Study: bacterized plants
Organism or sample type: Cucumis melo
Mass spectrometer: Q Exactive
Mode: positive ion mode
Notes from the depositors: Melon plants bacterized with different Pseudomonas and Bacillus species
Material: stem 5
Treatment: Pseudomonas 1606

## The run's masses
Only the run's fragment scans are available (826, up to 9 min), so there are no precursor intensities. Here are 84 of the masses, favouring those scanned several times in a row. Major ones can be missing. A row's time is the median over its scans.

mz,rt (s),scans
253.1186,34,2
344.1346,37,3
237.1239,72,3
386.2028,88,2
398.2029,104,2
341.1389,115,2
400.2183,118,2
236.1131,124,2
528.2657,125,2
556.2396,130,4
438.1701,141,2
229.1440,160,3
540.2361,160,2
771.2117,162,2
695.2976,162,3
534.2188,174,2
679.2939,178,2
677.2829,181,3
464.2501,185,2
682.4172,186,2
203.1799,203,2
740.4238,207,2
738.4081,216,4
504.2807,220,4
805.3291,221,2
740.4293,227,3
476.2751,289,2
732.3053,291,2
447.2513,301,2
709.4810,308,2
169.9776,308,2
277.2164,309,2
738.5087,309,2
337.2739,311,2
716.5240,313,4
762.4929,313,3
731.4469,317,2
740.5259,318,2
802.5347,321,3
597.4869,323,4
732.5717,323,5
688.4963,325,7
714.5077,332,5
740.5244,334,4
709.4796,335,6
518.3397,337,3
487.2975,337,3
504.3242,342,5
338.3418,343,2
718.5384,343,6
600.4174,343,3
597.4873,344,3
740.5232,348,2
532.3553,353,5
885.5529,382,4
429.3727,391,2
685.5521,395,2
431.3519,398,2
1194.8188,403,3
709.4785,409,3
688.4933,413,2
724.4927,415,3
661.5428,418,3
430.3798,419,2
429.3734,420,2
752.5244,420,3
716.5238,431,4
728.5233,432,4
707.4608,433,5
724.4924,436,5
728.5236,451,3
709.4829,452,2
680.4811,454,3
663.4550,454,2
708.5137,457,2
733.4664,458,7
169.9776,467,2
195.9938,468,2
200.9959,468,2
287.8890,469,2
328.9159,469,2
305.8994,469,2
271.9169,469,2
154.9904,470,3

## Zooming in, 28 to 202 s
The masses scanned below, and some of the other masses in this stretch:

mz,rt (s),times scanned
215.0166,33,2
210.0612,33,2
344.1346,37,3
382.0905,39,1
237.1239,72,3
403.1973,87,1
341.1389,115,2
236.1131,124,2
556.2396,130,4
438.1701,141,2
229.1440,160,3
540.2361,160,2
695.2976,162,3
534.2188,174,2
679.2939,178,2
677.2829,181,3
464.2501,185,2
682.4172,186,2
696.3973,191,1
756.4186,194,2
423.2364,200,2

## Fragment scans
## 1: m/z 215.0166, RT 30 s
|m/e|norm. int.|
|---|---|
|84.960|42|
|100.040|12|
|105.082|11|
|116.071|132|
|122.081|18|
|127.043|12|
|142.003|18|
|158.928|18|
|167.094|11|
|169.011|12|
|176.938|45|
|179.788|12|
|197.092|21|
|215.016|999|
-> Likely inorganic or metal-containing ion. A better scan would help confirm this. Estimated probability 0.78.

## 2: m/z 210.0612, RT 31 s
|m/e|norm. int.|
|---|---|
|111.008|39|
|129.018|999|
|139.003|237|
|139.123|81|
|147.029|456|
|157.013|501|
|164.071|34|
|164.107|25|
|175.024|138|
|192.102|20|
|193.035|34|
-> C6H8O7, seen as [M+NH4]+. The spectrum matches Citric acid, O=C(O)CC(O)(CC(=O)O)C(=O)O (MSI level 2). Belongs to Organic acids and derivatives > Carboxylic acids and derivatives.
Assigned peaks:
111.008 C5H3O3+
129.018 C5H5O4+
147.029 C5H7O5+ loss of CH5NO2
157.013 C6H5O5+ loss of 2 H2O + NH3
175.024 C6H7O6+ loss of H2O + NH3
193.035 C6H9O7+ loss of NH3

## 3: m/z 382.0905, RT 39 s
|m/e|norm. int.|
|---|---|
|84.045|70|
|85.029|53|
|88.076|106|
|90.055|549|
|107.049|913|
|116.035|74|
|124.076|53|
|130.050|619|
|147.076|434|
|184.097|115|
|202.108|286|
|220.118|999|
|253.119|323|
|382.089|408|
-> C15H21KNO8+; most likely C15H21NO8 as [M+K]+. No structure assigned. This ion alone may not settle the call. Estimated probability 0.89.
Assigned peaks:
84.045 C4H6NO+
85.029 C4H5O2+
88.076 C4H10NO+
90.055 C3H8NO2+
107.049 C7H7O+
116.035 C4H6NO3+
124.076 C7H10NO+
130.050 C5H8NO3+
184.097 C9H14NO3+
202.108 C9H16NO4+
220.118 C9H18NO5+
382.089 C15H21KNO8+ precursor

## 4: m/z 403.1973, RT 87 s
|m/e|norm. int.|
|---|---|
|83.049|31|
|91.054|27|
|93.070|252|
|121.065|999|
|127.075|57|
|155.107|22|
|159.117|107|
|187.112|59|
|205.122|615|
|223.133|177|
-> C19H31O9+; most likely C19H30O9 as [M+H]+. No structure assigned. Estimated probability 0.84.
Assigned peaks:
93.070 C7H9+
121.065 C8H9O+
127.075 C7H11O2+
159.117 C12H15+
187.112 C13H15O+
205.122 C13H17O2+
223.133 C13H19O3+

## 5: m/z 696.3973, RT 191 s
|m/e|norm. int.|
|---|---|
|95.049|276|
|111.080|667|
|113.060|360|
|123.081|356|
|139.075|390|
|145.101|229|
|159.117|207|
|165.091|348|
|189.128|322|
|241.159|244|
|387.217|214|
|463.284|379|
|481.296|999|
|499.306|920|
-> C36H58NO12+; most likely C36H54O12 as [M+NH4]+. No structure assigned. Estimated probability 0.97. Likely class: Steroids and steroid derivatives.
Candidates for C36H54O12 [M+NH4]+, with the chance of each:
arvenin III, CC(C)(O)C=CC(=O)C(C)(O)C1C(O)CC2(C)C3CC=C4C(CC(OC5OC(CO)C(O)C(O)C5O)C(=O)C4(C)C)C3(C)C(=O)CC12C: 0.12
something else: 0.88
Assigned peaks:
95.049 C6H7O+
111.080 C7H11O+
113.060 C6H9O2+
123.081 C8H11O+
139.075 C8H11O2+
145.101 C11H13+
159.117 C12H15+
165.091 C10H13O2+
189.128 C13H17O+
241.159 C17H21O+
387.217 C23H31O5+
499.306 C30H43O6+

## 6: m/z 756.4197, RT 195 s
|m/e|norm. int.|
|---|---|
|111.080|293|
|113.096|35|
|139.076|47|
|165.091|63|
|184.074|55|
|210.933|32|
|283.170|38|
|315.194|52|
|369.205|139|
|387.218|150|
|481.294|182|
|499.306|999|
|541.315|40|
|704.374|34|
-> C38H62NO14+; most likely C38H58O14 as [M+NH4]+. No structure assigned. Estimated probability 0.79. Likely class: Steroids and steroid derivatives.
Assigned peaks:
111.080 C7H11O+
139.076 C8H11O2+
165.091 C10H13O2+
315.194 C20H27O3+
369.205 C23H29O4+
387.218 C23H31O5+
499.306 C30H43O6+

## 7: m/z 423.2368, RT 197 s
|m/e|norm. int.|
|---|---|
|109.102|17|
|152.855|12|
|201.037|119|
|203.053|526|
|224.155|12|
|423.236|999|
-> C21H36NaO7+; most likely C21H36O7 as [M+Na]+. No structure assigned. A better scan would help confirm this. Estimated probability 0.88.
Assigned peaks:
201.037 C6H10NaO6+
203.053 C6H12NaO6+
423.236 C21H36NaO7+ precursor

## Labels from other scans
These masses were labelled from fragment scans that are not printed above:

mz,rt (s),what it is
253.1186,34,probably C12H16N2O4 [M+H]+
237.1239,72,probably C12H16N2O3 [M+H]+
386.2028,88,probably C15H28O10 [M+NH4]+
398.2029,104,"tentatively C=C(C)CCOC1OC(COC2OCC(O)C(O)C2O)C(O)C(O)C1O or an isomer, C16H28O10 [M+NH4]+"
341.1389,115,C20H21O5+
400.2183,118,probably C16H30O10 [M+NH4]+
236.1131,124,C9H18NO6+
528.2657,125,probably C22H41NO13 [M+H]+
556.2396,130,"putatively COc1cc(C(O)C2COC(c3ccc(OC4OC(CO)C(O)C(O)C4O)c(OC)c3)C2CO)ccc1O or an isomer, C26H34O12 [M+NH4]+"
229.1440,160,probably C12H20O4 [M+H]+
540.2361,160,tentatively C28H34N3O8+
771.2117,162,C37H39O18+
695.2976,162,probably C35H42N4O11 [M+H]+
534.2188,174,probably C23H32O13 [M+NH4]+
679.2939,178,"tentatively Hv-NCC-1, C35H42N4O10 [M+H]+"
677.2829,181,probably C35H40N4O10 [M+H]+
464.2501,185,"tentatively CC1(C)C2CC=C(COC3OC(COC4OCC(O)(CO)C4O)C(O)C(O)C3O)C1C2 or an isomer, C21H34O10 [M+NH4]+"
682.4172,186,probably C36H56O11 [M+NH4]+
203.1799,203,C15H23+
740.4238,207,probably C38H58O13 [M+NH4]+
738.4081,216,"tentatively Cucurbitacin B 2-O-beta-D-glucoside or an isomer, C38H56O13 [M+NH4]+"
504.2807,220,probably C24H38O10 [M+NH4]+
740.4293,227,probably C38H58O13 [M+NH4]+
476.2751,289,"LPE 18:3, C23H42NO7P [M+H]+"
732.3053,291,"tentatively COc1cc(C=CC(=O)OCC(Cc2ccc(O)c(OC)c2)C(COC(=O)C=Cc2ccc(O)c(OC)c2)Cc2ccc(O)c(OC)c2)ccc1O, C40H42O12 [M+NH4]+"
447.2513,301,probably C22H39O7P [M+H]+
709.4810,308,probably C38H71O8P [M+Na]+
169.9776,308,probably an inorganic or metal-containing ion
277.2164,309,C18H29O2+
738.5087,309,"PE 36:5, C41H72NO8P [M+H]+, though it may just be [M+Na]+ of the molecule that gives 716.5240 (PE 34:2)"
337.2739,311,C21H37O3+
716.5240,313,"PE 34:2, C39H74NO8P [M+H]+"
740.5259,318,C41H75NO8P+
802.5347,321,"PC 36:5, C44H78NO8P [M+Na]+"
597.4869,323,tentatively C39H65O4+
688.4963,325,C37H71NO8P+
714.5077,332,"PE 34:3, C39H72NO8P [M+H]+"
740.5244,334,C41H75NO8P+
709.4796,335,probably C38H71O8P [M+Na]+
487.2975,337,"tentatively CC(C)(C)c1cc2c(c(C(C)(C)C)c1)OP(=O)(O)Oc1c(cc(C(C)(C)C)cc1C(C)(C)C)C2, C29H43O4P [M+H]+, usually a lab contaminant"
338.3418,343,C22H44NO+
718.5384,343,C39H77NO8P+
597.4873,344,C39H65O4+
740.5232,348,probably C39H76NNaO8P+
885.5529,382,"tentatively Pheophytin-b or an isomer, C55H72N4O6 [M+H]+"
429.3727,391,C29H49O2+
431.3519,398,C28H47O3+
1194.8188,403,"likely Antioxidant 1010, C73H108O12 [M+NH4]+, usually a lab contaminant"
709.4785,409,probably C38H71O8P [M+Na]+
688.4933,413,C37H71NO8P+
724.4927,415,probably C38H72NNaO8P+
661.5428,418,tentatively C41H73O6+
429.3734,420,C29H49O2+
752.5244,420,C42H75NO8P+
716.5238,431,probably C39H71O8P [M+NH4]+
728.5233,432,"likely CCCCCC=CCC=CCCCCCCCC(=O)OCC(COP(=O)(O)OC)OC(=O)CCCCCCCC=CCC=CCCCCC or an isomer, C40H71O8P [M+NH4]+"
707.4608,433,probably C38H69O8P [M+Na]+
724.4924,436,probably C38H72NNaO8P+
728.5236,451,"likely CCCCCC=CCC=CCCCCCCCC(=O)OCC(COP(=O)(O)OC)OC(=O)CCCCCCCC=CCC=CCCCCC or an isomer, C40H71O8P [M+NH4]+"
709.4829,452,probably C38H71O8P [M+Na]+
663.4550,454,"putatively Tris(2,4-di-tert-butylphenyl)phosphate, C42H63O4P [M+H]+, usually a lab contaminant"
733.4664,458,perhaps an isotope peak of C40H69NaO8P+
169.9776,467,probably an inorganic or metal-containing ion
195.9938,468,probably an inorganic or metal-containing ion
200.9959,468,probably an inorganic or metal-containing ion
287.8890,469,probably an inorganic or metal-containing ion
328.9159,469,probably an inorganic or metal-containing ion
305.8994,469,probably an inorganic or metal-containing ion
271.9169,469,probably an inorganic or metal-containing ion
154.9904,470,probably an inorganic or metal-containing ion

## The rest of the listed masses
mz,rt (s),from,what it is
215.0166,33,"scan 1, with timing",probably [M+Na]+ of the molecule that gives 210.0612 (putatively Citric acid)
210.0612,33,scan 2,"putatively Citric acid, C6H8O7 [M+NH4]+"
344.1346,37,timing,probably [M+H]+ of the molecule that gives 382.0905 (C15H21NO8)
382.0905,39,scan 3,probably C15H21NO8 [M+K]+
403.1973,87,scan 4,probably C19H30O9 [M+H]+
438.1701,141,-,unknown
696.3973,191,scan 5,probably C36H54O12 [M+NH4]+
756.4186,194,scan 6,probably C38H58O14 [M+NH4]+
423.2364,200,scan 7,probably C21H36O7 [M+Na]+
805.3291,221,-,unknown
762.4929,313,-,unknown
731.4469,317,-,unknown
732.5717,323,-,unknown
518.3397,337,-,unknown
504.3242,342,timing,"probably [M+NH4]+ of the molecule that gives 487.2975 (C29H43O4P), usually a lab contaminant"
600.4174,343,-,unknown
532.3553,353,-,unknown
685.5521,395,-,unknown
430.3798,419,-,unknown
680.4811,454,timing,"probably [M+NH4]+ of the molecule that gives 663.4550 (putatively Tris(2,4-di-tert-butylphenyl)phosphate), usually a lab contaminant"
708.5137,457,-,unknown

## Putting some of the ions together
- At 33 s, 2 masses probably come from one molecule, putatively Citric acid (C6H8O7): 210.0612 [M+NH4]+ and 215.0166 [M+Na]+.
- At 39 s, 2 masses probably come from one molecule, C15H21NO8: 382.0905 [M+K]+ and 344.1346 [M+H]+.
- At 337 s, 2 masses probably come from one molecule, tentatively CC(C)(C)c1cc2c(c(C(C)(C)C)c1)OP(=O)(O)Oc1c(cc(C(C)(C)C)cc1C(C)(C)C)C2 (C29H43O4P), usually a lab contaminant: 487.2975 [M+H]+ and 504.3242 [M+NH4]+.
- At 454 s, 2 masses probably come from one molecule, putatively Tris(2,4-di-tert-butylphenyl)phosphate (C42H63O4P), usually a lab contaminant: 663.4550 [M+H]+ and 680.4811 [M+NH4]+.